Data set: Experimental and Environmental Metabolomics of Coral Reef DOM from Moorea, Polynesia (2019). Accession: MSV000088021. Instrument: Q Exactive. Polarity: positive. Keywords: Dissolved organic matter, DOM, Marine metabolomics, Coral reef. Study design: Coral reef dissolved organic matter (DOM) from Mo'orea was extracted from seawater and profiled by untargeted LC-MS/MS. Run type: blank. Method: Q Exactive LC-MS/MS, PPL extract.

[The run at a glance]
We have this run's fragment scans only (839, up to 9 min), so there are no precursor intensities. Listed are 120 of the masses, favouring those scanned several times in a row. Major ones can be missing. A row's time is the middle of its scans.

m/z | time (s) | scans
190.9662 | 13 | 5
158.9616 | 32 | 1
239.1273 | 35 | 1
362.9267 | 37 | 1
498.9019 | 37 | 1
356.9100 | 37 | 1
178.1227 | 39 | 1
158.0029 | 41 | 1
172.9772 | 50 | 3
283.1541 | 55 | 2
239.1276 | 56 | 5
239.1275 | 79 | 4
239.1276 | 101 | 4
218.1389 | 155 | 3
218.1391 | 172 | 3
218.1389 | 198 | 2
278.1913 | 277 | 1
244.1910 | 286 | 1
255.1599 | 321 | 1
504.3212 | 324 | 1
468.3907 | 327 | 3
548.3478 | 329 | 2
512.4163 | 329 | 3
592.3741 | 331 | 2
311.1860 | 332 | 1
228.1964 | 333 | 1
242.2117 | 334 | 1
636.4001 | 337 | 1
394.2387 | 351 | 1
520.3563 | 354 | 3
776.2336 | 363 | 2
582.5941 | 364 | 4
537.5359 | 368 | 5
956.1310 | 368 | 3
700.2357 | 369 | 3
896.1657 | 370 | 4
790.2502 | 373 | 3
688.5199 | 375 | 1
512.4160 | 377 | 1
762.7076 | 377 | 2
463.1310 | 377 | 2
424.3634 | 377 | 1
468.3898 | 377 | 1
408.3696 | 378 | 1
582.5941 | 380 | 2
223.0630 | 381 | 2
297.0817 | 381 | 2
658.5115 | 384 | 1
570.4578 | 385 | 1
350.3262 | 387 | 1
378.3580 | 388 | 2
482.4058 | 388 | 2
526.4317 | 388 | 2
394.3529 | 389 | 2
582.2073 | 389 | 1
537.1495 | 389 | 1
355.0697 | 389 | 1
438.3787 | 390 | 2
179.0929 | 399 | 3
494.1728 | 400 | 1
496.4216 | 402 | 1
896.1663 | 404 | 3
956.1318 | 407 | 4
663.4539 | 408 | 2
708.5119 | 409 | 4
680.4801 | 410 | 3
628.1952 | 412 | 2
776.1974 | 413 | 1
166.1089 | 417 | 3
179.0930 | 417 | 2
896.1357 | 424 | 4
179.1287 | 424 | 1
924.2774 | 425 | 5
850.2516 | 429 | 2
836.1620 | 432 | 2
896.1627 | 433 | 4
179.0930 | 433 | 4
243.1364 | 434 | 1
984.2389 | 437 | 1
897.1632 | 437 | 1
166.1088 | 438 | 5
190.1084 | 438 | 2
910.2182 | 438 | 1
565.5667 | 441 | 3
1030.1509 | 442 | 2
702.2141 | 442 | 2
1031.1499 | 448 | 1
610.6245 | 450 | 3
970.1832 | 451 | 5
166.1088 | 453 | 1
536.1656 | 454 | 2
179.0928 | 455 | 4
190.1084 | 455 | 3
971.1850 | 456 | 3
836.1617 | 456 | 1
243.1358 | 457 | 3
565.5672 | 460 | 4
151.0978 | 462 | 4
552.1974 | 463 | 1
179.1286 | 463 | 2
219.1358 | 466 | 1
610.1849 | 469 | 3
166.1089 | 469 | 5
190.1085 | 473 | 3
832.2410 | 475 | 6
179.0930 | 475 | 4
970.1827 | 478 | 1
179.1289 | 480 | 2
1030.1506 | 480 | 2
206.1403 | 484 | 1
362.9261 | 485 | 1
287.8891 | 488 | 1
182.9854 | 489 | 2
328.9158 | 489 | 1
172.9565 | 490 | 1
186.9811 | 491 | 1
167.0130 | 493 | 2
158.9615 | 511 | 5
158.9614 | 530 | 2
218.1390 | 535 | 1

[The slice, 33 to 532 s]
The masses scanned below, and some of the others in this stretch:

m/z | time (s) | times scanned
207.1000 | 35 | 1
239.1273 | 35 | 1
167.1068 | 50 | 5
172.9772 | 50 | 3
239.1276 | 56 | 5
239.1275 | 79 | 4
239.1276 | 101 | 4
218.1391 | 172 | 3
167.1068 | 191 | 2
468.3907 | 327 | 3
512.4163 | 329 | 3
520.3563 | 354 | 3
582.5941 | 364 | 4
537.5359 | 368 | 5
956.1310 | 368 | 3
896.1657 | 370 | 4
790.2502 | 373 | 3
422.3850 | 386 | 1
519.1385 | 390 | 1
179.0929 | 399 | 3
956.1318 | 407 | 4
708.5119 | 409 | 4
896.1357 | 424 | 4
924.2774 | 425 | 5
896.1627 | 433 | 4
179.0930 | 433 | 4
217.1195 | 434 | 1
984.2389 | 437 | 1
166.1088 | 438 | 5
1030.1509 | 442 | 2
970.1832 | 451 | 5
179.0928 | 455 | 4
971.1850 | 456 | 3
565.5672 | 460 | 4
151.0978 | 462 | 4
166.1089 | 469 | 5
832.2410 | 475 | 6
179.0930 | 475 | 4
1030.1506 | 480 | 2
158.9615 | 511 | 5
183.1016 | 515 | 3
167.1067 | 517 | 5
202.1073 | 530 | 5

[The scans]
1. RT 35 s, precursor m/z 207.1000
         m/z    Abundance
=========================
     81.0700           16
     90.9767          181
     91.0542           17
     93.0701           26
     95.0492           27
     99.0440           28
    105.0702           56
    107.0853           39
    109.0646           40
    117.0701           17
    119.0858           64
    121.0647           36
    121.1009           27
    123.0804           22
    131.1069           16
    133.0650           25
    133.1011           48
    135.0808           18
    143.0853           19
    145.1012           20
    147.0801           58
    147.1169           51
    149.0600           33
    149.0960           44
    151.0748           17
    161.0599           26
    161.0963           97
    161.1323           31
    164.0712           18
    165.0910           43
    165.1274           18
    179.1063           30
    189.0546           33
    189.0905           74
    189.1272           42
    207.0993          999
Best ion formula, uncertain: C10H16NaO3+. The call may need more than this one scan.

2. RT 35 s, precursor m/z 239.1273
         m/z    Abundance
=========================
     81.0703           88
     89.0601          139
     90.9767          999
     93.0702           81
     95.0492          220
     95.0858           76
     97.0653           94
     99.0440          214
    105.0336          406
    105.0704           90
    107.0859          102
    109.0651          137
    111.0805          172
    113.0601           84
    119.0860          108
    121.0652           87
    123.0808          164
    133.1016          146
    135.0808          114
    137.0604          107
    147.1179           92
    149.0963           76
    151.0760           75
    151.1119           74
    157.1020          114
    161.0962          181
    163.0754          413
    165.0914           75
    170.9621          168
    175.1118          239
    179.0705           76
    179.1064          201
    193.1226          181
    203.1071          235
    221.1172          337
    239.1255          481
C13H19O4+; most likely C13H18O4 as [M+H]+. No structure assigned. A better scan would help confirm this.
Peak formulas, by exact mass:
239.1255: precursor
221.1172: C13H17O3+
203.1071: C13H15O2+
193.1226: C12H17O2+
179.1064: C11H15O2+
179.0705: C10H11O3+
175.1118: C12H15O+
165.0914: C10H13O2+
163.0754: C10H11O2+
161.0962: C11H13O+
157.1020: C12H13+
151.1119: C10H15O+
151.0760: C9H11O2+
149.0963: C10H13O+
147.1179: C11H15+
137.0604: C8H9O2+
135.0808: C9H11O+
133.1016: C10H13+
123.0808: C8H11O+
121.0652: C8H9O+
119.0860: C9H11+
113.0601: C6H9O2+
111.0805: C7H11O+
109.0651: C7H9O+
107.0859: C8H11+
105.0704: C8H9+
105.0336: C7H5O+
99.0440: C5H7O2+
97.0653: C6H9O+
95.0858: C7H11+
95.0492: C6H7O+
93.0702: C7H9+
89.0601: C4H9O2+
81.0703: C6H9+

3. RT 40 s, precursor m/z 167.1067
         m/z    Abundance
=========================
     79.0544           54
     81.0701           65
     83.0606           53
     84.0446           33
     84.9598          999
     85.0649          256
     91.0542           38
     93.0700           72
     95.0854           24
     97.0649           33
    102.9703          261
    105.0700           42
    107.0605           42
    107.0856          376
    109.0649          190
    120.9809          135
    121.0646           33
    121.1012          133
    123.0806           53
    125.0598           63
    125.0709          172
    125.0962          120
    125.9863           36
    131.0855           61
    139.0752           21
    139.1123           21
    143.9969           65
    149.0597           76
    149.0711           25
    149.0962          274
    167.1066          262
C10H15O2+; most likely C10H14O2 as [M+H]+. No structure assigned.

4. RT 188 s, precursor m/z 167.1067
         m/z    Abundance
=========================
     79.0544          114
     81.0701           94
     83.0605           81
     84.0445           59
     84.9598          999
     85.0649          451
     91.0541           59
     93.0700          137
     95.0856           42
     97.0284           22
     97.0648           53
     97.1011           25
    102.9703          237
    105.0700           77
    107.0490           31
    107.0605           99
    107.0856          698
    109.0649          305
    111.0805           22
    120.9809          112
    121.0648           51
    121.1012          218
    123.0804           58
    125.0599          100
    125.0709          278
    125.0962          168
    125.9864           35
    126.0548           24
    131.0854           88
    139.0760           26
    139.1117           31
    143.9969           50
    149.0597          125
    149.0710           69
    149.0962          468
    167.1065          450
The ion is C10H15O2+.
Peak formulas, by exact mass:
167.1065: precursor
149.0962: C10H13O+
131.0854: C10H11+
125.0962: C8H13O+
125.0599: C7H9O2+
123.0804: C8H11O+
121.1012: C9H13+
121.0648: C8H9O+
109.0649: C7H9O+
107.0856: C8H11+
105.0700: C8H9+
97.0648: C6H9O+
95.0856: C7H11+
93.0700: C7H9+
91.0541: C7H7+
85.0649: C5H9O+
81.0701: C6H9+
79.0544: C6H7+

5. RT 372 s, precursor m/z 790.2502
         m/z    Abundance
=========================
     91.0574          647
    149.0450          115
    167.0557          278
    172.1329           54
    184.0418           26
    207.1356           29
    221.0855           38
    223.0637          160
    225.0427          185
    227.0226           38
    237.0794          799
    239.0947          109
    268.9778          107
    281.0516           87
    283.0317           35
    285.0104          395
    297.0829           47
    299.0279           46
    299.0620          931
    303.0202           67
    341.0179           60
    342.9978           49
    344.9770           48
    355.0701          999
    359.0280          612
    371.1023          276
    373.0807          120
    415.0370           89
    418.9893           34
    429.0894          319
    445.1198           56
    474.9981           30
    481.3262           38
Reads as siloxane background ion.

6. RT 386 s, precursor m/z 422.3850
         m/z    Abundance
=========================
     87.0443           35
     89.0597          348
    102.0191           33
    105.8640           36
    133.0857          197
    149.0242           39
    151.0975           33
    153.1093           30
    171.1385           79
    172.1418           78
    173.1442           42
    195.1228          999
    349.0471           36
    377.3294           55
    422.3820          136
C23H52NO5+; most likely C23H48O5 as [M+NH4]+. No structure assigned.
Candidates for C23H48O5 [M+NH4]+, with the chance of each:
2-[2-[2-(2-pentadecoxyethoxy)ethoxy]ethoxy]ethanol, CCCCCCCCCCCCCCCOCCOCCOCCOCCO: 0.48
something else: 0.52
Peak formulas, by exact mass:
422.3820: precursor
195.1228: C8H19O5+
171.1385: C10H19O2+

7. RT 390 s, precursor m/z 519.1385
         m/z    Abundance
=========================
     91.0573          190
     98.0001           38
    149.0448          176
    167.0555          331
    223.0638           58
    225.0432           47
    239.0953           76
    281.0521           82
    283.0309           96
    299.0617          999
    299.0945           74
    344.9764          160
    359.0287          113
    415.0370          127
Reads as siloxane background ion.

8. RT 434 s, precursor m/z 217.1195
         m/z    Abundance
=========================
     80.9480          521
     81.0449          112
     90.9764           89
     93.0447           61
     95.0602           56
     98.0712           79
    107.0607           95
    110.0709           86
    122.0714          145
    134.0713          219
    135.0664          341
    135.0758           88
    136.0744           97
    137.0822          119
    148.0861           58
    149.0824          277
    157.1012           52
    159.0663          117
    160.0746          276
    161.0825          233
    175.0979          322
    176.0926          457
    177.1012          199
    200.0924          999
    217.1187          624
Best ion formula, uncertain: C10H13N6+. A better scan would help confirm this.
Peak formulas, by exact mass:
217.1187: precursor
200.0924: C10H10N5+
177.1012: C8H11N5+•
176.0926: C8H10N5+
175.0979: C9H11N4+
161.0825: C8H9N4+
160.0746: C8H8N4+•
159.0663: C8H7N4+
149.0824: C7H9N4+
148.0861: C8H10N3+
137.0822: C6H9N4+
135.0664: C6H7N4+
134.0713: C7H8N3+
122.0714: C6H8N3+
110.0709: C5H8N3+
107.0607: C6H7N2+
98.0712: C4H8N3+
95.0602: C5H7N2+
93.0447: C5H5N2+
81.0449: C4H5N2+

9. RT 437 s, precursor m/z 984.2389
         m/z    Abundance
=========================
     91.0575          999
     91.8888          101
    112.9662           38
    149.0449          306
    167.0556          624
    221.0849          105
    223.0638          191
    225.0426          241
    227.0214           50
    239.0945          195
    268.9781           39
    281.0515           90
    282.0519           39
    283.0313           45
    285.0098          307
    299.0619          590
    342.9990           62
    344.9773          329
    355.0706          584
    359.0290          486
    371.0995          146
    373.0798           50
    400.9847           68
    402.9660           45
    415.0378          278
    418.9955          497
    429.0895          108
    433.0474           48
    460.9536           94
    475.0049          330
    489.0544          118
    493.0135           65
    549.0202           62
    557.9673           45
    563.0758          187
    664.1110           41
Reads as siloxane background ion.

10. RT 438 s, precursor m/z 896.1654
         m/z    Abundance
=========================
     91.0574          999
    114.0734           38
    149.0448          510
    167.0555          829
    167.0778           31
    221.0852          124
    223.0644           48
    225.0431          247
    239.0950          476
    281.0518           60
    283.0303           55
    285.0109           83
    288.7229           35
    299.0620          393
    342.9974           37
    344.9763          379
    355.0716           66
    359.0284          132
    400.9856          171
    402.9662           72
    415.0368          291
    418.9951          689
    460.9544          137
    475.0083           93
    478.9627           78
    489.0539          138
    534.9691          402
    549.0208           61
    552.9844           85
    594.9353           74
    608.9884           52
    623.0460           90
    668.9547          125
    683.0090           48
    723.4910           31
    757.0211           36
Reads as siloxane background ion. A better scan would help confirm this.

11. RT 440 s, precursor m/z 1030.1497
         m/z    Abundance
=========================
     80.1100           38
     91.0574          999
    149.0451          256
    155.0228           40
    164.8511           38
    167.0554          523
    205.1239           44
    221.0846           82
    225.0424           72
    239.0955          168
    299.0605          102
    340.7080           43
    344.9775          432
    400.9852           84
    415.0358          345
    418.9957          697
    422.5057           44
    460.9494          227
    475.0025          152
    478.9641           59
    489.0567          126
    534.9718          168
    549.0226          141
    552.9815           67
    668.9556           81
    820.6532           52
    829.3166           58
Reads as siloxane background ion.

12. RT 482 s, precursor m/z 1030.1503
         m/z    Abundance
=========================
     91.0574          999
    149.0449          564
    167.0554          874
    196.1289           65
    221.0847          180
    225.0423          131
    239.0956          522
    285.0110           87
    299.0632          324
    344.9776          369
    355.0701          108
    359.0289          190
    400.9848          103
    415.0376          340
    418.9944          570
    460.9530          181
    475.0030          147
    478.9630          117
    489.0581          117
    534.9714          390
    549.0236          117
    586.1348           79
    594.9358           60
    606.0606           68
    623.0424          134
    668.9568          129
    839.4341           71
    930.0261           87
Reads as siloxane background ion.

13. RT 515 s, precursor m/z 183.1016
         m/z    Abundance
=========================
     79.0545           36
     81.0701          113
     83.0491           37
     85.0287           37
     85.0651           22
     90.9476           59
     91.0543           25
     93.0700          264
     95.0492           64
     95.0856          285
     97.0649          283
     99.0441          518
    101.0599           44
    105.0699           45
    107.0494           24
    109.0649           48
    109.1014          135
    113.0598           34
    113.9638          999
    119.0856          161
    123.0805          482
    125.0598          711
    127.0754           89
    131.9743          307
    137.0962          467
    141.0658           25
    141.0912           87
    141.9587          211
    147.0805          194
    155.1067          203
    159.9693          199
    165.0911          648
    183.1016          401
C10H15O3+; most likely C10H14O3 as [M+H]+. No structure assigned.
Peak formulas, by exact mass:
183.1016: precursor
165.0911: C10H13O2+
155.1067: C9H15O2+
147.0805: C10H11O+
141.0912: C8H13O2+
137.0962: C9H13O+
127.0754: C7H11O2+
125.0598: C7H9O2+
123.0805: C8H11O+
119.0856: C9H11+
109.1014: C8H13+
109.0649: C7H9O+
105.0699: C8H9+
101.0599: C5H9O2+
99.0441: C5H7O2+
97.0649: C6H9O+
95.0856: C7H11+
95.0492: C6H7O+
93.0700: C7H9+
81.0701: C6H9+

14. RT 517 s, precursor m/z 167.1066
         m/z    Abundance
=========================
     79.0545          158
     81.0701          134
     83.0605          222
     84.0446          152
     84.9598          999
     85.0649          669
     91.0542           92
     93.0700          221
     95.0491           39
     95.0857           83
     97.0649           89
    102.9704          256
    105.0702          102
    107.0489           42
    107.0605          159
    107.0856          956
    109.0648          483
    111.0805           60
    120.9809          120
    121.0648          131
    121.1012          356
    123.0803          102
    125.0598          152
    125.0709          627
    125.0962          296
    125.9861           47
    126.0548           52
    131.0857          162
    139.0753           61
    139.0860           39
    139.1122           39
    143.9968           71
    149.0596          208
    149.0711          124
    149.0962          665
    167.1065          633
The ion is C10H15O2+.
Peak formulas, by exact mass:
167.1065: precursor
149.0962: C10H13O+
139.0753: C8H11O2+
131.0857: C10H11+
125.0962: C8H13O+
125.0598: C7H9O2+
123.0803: C8H11O+
121.1012: C9H13+
121.0648: C8H9O+
111.0805: C7H11O+
109.0648: C7H9O+
107.0856: C8H11+
107.0489: C7H7O+
105.0702: C8H9+
97.0649: C6H9O+
95.0857: C7H11+
93.0700: C7H9+
91.0542: C7H7+
85.0649: C5H9O+
81.0701: C6H9+
79.0545: C6H7+

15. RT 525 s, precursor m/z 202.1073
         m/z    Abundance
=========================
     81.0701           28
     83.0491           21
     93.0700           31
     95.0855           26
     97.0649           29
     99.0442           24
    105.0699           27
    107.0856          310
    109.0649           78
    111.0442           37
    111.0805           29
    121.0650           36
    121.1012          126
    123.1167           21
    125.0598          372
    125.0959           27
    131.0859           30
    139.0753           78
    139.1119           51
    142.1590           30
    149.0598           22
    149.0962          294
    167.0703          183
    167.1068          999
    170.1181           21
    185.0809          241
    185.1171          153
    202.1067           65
C9H16NO4+; most likely C9H12O4 as [M+NH4]+. No structure assigned. Some main peaks are unassigned, so the spectrum may be mixed.

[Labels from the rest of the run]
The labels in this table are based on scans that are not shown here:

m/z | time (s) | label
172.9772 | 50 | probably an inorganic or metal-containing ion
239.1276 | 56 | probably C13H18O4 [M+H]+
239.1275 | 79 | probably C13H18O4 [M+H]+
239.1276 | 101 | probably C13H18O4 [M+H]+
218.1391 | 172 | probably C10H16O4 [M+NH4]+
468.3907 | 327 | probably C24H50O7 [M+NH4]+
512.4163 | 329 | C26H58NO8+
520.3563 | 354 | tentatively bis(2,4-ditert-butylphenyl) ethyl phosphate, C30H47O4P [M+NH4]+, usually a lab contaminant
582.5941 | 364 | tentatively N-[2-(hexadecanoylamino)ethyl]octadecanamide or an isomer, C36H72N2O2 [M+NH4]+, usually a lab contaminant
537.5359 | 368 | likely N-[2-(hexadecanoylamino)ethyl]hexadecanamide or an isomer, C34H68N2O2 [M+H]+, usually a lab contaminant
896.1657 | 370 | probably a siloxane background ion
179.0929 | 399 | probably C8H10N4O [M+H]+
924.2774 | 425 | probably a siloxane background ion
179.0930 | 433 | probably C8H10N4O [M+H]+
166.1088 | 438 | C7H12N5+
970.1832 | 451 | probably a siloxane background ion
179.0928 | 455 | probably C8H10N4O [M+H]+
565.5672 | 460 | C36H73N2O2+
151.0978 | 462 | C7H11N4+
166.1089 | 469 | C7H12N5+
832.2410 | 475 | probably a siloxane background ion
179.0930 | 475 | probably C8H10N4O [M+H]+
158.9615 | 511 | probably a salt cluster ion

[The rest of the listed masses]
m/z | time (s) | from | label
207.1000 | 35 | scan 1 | tentatively C10H16NaO3+
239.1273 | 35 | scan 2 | probably C13H18O4 [M+H]+
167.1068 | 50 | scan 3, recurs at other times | probably C10H14O2 [M+H]+ (perhaps background, or a peak's tail)
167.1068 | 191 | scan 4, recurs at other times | C10H15O2+ (perhaps background, or a peak's tail)
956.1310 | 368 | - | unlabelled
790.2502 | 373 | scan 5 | probably a siloxane background ion
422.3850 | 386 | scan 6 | probably C23H48O5 [M+NH4]+
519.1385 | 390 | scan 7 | probably a siloxane background ion
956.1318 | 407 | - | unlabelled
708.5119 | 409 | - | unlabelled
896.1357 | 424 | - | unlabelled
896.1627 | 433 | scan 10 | probably a siloxane background ion
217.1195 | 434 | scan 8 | tentatively C10H13N6+
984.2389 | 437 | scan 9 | probably a siloxane background ion
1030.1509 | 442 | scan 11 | probably a siloxane background ion
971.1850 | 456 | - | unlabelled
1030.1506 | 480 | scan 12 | probably a siloxane background ion
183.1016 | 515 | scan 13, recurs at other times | probably C10H14O3 [M+H]+ (perhaps background, or a peak's tail)
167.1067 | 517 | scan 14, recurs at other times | C10H15O2+ (perhaps background, or a peak's tail)
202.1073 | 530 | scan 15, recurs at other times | probably C9H12O4 [M+NH4]+ (the spectrum may be mixed) (perhaps background, or a peak's tail)